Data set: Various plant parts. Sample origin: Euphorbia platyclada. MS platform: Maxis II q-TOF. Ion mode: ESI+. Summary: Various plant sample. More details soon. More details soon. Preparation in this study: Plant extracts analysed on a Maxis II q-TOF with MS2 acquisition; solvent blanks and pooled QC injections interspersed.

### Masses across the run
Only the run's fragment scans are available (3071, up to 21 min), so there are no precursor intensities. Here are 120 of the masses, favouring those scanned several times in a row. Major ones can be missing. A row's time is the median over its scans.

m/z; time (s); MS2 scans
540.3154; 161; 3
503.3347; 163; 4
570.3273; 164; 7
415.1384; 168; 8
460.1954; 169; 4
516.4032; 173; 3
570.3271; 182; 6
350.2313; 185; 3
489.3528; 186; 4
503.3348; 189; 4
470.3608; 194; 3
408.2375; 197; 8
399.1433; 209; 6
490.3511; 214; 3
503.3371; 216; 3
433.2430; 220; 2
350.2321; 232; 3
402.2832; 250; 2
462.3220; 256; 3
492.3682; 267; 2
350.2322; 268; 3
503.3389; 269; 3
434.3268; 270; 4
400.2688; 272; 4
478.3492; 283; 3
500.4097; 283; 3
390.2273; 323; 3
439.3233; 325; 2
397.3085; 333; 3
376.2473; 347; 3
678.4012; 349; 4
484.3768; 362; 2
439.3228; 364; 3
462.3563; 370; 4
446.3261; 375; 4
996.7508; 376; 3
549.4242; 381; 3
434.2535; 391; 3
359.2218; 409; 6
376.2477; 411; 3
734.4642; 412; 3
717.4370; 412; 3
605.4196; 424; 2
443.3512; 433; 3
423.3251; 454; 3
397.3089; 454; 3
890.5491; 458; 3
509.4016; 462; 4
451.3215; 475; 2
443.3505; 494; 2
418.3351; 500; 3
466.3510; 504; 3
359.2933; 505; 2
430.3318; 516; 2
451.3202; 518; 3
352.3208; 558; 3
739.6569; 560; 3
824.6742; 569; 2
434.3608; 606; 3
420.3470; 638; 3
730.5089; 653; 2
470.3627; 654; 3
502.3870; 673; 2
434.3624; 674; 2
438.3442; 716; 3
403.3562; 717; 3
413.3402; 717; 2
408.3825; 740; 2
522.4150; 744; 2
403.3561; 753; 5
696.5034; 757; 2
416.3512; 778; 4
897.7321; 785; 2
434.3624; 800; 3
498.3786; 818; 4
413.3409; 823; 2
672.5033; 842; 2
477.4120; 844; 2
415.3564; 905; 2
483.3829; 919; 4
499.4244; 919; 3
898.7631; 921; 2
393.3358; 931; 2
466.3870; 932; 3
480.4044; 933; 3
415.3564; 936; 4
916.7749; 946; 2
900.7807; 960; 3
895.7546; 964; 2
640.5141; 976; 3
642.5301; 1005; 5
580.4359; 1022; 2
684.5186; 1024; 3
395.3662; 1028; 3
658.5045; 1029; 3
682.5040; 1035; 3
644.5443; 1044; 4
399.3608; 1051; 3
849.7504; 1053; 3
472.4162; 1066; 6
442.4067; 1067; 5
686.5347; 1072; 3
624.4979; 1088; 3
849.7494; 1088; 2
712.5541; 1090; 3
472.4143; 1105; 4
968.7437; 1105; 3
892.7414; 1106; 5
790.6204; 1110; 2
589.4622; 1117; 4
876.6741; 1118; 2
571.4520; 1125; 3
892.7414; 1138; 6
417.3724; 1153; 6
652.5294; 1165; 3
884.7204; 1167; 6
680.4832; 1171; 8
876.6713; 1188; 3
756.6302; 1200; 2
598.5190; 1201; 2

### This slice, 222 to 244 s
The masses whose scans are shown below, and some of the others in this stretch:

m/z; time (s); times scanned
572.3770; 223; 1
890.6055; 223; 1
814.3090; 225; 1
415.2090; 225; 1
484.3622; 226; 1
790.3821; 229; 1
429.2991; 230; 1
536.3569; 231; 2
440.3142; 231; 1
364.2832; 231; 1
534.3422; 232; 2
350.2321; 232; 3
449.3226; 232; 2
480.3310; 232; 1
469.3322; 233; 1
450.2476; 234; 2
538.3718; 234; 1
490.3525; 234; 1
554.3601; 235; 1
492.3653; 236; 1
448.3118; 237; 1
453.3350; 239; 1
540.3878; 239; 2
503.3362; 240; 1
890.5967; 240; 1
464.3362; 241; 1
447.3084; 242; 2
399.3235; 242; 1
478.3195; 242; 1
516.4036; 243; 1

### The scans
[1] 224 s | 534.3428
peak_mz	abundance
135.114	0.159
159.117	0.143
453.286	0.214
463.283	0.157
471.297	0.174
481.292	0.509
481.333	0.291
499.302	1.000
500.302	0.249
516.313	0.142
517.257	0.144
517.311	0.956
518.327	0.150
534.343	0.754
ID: Tentative composition C30H48NO7+. (p = 0.59).
Annotated peaks: 534.343 = C30H48NO7+ precursor; 517.311 = C30H45O7+ (NH3 lost); 500.302 = C29H42NO6+; 499.302 = C30H43O6+ (H2O + NH3 lost); 481.292 = C30H41O5+ (2 H2O + NH3 lost); 463.283 = C30H39O4+; 453.286 = C25H41O7+ (C5H7N lost); 159.117 = C12H15+

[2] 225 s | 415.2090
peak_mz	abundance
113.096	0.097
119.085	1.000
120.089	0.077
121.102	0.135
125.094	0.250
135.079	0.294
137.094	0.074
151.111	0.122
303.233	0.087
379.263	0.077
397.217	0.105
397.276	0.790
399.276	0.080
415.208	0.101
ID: Likely formula C24H30O6 ([M+H]+, ion C24H31O6+). This scan alone may not settle the call. (p = 0.72).
Annotated peaks: 415.208 = C24H31O6+ precursor; 151.111 = C10H15O+; 137.094 = C9H13O+; 135.079 = C9H11O+; 125.094 = C8H13O+; 119.085 = C9H11+; 113.096 = C7H13O+

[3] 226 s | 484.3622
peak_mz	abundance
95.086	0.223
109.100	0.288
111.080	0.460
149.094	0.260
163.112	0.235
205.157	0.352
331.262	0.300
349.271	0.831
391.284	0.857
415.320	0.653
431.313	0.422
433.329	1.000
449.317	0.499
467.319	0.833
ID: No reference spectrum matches. Tentative formulas, best first: C27H50NO6+ 0.63. If C27H50NO6+: fragments: 431.313 C27H43O4+, 391.284 C24H39O4+, 349.271 C22H37O3+, 205.157 C14H21O+, 163.112 C11H15O+, 149.094 C10H13O+, 111.080 C7H11O+, 109.100 C8H13+, 95.086 C7H11+.

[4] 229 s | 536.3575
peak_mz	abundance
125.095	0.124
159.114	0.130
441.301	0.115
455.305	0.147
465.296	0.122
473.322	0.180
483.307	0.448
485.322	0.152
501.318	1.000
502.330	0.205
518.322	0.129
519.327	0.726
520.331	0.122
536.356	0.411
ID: Tentative composition C30H50NO7+. (p = 0.57).
Annotated peaks: 536.356 = C30H50NO7+ precursor; 519.327 = C30H47O7+ (NH3 lost); 501.318 = C30H45O6+ (H2O + NH3 lost); 483.307 = C30H43O5+ (2 H2O + NH3 lost); 473.322 = C29H45O5+ (CH5NO2 lost); 465.296 = C30H41O4+; 441.301 = C28H41O4+; 125.095 = C8H13O+

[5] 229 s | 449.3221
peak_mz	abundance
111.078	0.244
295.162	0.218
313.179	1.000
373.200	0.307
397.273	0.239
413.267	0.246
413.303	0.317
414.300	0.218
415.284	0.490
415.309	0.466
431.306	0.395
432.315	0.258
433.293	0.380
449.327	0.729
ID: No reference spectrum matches. Formula: undetermined. Neutral losses: 2 H2O to 413.303.

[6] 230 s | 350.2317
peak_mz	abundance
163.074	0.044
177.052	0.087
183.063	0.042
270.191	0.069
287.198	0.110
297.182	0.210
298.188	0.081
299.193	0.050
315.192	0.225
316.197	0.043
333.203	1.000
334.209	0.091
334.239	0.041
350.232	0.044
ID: Likely formula C20H28O4 ([M+NH4]+, ion C20H32NO4+). (p = 0.95).
Annotated peaks: 350.232 = C20H32NO4+ precursor; 333.203 = C20H29O4+ (NH3 lost); 315.192 = C20H27O3+ (H2O + NH3 lost); 297.182 = C20H25O2+ (2 H2O + NH3 lost); 287.198 = C19H27O2+ (CH5NO2 lost); 183.063 = C9H11O4+; 163.074 = C10H11O2+

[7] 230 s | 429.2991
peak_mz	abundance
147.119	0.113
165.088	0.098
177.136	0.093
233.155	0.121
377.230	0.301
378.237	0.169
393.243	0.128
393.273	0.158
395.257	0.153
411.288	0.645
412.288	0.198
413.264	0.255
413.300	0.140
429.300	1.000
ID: Tentative composition C27H41O4+. This scan alone may not settle the call.

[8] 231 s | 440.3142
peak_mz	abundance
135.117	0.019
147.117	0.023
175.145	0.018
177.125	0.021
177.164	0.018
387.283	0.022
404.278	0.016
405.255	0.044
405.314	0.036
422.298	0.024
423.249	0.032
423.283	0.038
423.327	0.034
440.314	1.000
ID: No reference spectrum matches. Formula: undetermined. Neutral losses: NH3 to 423.283.

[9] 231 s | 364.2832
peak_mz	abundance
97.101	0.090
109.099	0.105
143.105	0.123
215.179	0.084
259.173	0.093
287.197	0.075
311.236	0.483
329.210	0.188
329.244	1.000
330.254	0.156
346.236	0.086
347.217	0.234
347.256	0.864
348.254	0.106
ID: Tentative composition C22H38NO3+. (p = 0.88).
Annotated peaks: 348.254 = C21H34NO3+ (CH4 lost); 347.256 = C22H35O3+ (NH3 lost); 329.244 = C22H33O2+ (H2O + NH3 lost); 311.236 = C22H31O+ (2 H2O + NH3 lost); 287.197 = C19H27O2+; 215.179 = C16H23+; 143.105 = C8H15O2+; 109.099 = C8H13+; 97.101 = C7H13+

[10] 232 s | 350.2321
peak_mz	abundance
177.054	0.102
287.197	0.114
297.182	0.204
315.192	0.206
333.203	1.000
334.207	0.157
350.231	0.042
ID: Likely formula C20H28O4 ([M+NH4]+, ion C20H32NO4+). (p = 0.98).
Annotated peaks: 350.231 = C20H32NO4+ precursor; 333.203 = C20H29O4+ (NH3 lost); 315.192 = C20H27O3+ (H2O + NH3 lost); 297.182 = C20H25O2+ (2 H2O + NH3 lost); 287.197 = C19H27O2+ (CH5NO2 lost); 177.054 = C10H9O3+

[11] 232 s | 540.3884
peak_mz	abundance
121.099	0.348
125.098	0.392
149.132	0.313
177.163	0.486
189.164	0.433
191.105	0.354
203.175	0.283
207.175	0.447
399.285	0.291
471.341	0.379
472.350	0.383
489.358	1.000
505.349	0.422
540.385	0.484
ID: Tentative composition C30H54NO7+.

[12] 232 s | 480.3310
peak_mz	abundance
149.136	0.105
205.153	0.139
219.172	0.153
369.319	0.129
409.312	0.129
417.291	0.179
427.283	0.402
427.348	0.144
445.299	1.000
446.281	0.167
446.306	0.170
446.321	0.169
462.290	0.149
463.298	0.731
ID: Tentative composition C27H46NO6+. (p = 0.57).
Annotated peaks: 445.299 = C27H41O5+ (H2O + NH3 lost); 427.283 = C27H39O4+ (2 H2O + NH3 lost); 219.172 = C15H23O+
Candidates for C27H42O6 [M+NH4]+, with the chance of each: CC1CCC2(OC1)OC1CC3C4CC(=O)C5(O)CC(O)C(O)CC5(C)C4CCC3(C)C1C2C (0.09); CC1CCC2(OC1)OC1CC3C4C(O)C=C5CC(O)CCC5(C)C4CC(O)C3(C)C1C2CO (0.05); other (0.86)

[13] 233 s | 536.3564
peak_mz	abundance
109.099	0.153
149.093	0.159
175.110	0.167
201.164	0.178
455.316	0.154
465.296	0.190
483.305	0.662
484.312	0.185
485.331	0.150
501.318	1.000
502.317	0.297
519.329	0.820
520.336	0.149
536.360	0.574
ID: Tentative composition C30H50NO7+. (p = 0.68).
Annotated peaks: 536.360 = C30H50NO7+ precursor; 519.329 = C30H47O7+ (NH3 lost); 502.317 = C29H44NO6+; 501.318 = C30H45O6+ (H2O + NH3 lost); 483.305 = C30H43O5+ (2 H2O + NH3 lost); 465.296 = C30H41O4+; 455.316 = C29H43O4+; 201.164 = C15H21+; 175.110 = C12H15O+

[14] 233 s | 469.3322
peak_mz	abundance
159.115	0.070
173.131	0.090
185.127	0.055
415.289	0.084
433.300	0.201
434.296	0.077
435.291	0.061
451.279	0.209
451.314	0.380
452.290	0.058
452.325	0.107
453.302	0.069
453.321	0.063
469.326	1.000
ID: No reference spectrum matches. Formula: undetermined. Neutral losses: H2O + NH3 to 434.296.

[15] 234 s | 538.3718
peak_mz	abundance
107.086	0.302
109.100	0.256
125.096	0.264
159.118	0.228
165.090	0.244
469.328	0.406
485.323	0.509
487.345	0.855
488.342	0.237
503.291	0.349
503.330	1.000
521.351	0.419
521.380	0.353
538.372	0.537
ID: Ion formula C30H52NO7+; adduct and structure open. This scan alone may not settle the call. (p = 0.97).
Annotated peaks: 538.372 = C30H52NO7+ precursor; 521.351 = C30H49O7+ (NH3 lost); 503.330 = C30H47O6+ (H2O + NH3 lost); 488.342 = C29H46NO5+; 485.323 = C30H45O5+ (2 H2O + NH3 lost); 165.090 = C10H13O2+; 159.118 = C12H15+; 125.096 = C8H13O+; 109.100 = C8H13+; 107.086 = C8H11+

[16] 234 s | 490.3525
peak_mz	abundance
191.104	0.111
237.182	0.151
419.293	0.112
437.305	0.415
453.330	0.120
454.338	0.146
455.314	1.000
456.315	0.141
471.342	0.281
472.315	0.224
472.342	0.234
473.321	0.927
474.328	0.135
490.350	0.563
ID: Tentative composition C29H48NO5+. (p = 0.65).
Annotated peaks: 490.350 = C29H48NO5+ precursor; 473.321 = C29H45O5+ (NH3 lost); 472.342 = C29H46NO4+ (H2O lost); 455.314 = C29H43O4+ (H2O + NH3 lost); 437.305 = C29H41O3+ (2 H2O + NH3 lost); 419.293 = C29H39O2+; 237.182 = C15H25O2+; 191.104 = C12H15O2+

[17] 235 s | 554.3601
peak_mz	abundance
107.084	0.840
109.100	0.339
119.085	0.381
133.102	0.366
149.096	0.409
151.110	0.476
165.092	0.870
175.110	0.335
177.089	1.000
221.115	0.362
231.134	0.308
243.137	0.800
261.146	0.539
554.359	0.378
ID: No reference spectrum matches. Formula: undetermined.

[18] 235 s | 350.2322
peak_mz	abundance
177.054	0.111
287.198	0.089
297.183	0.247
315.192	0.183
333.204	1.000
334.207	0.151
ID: Likely formula C20H28O4 ([M+NH4]+, ion C20H32NO4+). (p = 0.99).
Annotated peaks: 333.204 = C20H29O4+ (NH3 lost); 315.192 = C20H27O3+ (H2O + NH3 lost); 297.183 = C20H25O2+ (2 H2O + NH3 lost); 287.198 = C19H27O2+ (CH5NO2 lost); 177.054 = C10H9O3+

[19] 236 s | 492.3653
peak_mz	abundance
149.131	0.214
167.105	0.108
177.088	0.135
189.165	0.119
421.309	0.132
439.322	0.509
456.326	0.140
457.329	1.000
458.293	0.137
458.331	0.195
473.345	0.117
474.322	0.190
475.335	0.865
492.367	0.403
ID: Ion formula C29H50NO5+; adduct and structure open. This scan alone may not settle the call. (p = 0.92).
Annotated peaks: 492.367 = C29H50NO5+ precursor; 457.329 = C29H45O4+ (H2O + NH3 lost); 439.322 = C29H43O3+ (2 H2O + NH3 lost); 421.309 = C29H41O2+; 167.105 = C10H15O2+

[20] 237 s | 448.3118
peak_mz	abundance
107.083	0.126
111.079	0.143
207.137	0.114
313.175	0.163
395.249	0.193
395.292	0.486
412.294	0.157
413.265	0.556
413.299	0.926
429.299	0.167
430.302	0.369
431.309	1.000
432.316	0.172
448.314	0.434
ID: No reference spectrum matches. Formula: undetermined. Neutral losses: H2O to 430.302.

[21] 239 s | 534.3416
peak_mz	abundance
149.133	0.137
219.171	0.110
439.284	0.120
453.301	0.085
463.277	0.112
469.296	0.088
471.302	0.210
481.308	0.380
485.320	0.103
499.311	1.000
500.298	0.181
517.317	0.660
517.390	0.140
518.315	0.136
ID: Tentative composition C30H48NO7+. This scan alone may not settle the call.

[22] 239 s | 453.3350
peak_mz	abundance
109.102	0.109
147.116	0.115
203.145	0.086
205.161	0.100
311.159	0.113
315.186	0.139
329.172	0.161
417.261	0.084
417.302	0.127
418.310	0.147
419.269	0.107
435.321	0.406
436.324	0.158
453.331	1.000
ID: Tentative composition C30H45O3+.

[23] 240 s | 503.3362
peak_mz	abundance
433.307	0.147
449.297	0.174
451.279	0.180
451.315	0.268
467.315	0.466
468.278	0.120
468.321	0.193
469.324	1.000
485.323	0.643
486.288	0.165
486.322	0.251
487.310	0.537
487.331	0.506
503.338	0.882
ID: Ion formula C30H47O6+; adduct and structure open. This scan alone may not settle the call.

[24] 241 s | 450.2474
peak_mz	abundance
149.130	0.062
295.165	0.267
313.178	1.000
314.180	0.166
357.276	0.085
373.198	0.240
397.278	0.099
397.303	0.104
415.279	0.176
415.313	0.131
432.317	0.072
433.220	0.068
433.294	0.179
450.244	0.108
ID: Ion formula C24H36NO7+; adduct and structure open. (p = 0.99).
Annotated peaks: 450.244 = C24H36NO7+ precursor; 433.220 = C24H33O7+ (NH3 lost); 373.198 = C22H29O5+ (C2H7NO2 lost); 313.178 = C20H25O3+

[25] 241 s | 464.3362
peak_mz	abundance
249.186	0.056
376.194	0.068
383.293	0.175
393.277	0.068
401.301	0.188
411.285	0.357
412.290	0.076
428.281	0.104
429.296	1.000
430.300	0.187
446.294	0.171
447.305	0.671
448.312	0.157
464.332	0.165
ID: Likely formula C27H42O5 ([M+NH4]+, ion C27H46NO5+). (p = 0.92).
Annotated peaks: 464.332 = C27H46NO5+ precursor; 447.305 = C27H43O5+ (NH3 lost); 429.296 = C27H41O4+ (H2O + NH3 lost); 411.285 = C27H39O3+ (2 H2O + NH3 lost); 401.301 = C26H41O3+ (CH5NO2 lost); 393.277 = C27H37O2+; 383.293 = C26H39O2+; 249.186 = C16H25O2+
Candidates for C27H42O5 [M+NH4]+, with the chance of each: CC(CCC(=O)O)C1CCC2(C)C3C(=O)CC4C(C)(C)C(O)CCC4(C)C3C(=O)CC12C (0.11); other (0.89)

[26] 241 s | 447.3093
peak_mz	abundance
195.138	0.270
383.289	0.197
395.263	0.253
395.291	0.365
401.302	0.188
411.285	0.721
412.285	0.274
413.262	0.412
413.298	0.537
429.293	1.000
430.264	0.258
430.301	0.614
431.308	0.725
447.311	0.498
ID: Tentative composition C27H43O5+. Another ion of the same compound would help confirm this. Some main peaks are unassigned, so the spectrum may be mixed.

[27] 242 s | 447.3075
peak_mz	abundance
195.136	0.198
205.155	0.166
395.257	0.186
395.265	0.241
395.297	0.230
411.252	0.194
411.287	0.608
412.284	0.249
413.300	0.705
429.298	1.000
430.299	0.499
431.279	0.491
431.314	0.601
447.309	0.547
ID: Tentative composition C27H43O5+. Another ion of the same compound would help confirm this.

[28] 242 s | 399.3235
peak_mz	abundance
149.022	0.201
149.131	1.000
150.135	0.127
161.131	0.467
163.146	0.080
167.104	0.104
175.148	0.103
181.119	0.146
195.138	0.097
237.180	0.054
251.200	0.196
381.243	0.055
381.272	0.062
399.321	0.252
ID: Tentative composition C27H43O2+. (p = 0.72).
Annotated peaks: 399.321 = C27H43O2+ precursor; 251.200 = C16H27O2+; 195.138 = C12H19O2+; 175.148 = C13H19+; 163.146 = C12H19+

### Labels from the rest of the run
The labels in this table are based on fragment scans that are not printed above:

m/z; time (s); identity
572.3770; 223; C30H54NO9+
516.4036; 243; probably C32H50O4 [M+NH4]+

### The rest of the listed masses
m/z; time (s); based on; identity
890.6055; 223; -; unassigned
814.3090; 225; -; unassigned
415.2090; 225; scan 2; probably C24H30O6 [M+H]+
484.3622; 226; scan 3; unassigned
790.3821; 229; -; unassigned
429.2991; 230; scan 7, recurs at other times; tentatively C27H41O4+ (perhaps background, or a peak's tail)
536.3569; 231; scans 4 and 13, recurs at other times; tentatively C30H50NO7+ (perhaps background, or a peak's tail)
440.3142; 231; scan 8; unassigned
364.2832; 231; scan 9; tentatively C22H38NO3+
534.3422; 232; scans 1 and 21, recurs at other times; tentatively C30H48NO7+ (perhaps background, or a peak's tail)
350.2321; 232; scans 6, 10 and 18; probably C20H28O4 [M+NH4]+
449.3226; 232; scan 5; unassigned
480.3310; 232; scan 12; tentatively C27H46NO6+
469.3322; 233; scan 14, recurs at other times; unassigned (perhaps background, or a peak's tail)
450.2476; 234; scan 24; C24H36NO7+
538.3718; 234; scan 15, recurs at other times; probably C30H52NO7+ (perhaps background, or a peak's tail)
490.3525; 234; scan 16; tentatively C29H48NO5+
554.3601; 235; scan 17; unassigned
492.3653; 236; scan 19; probably C29H50NO5+
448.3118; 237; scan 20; unassigned
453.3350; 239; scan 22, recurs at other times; tentatively C30H45O3+ (perhaps background, or a peak's tail)
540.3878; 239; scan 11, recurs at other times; tentatively C30H54NO7+ (perhaps background, or a peak's tail)
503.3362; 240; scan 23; probably C30H47O6+
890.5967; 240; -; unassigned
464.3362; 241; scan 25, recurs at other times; probably C27H42O5 [M+NH4]+ (perhaps background, or a peak's tail)
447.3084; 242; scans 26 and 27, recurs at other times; tentatively C27H43O5+ (the spectrum may be mixed) (perhaps background, or a peak's tail)
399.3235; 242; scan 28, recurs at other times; tentatively C27H43O2+ (perhaps background, or a peak's tail)
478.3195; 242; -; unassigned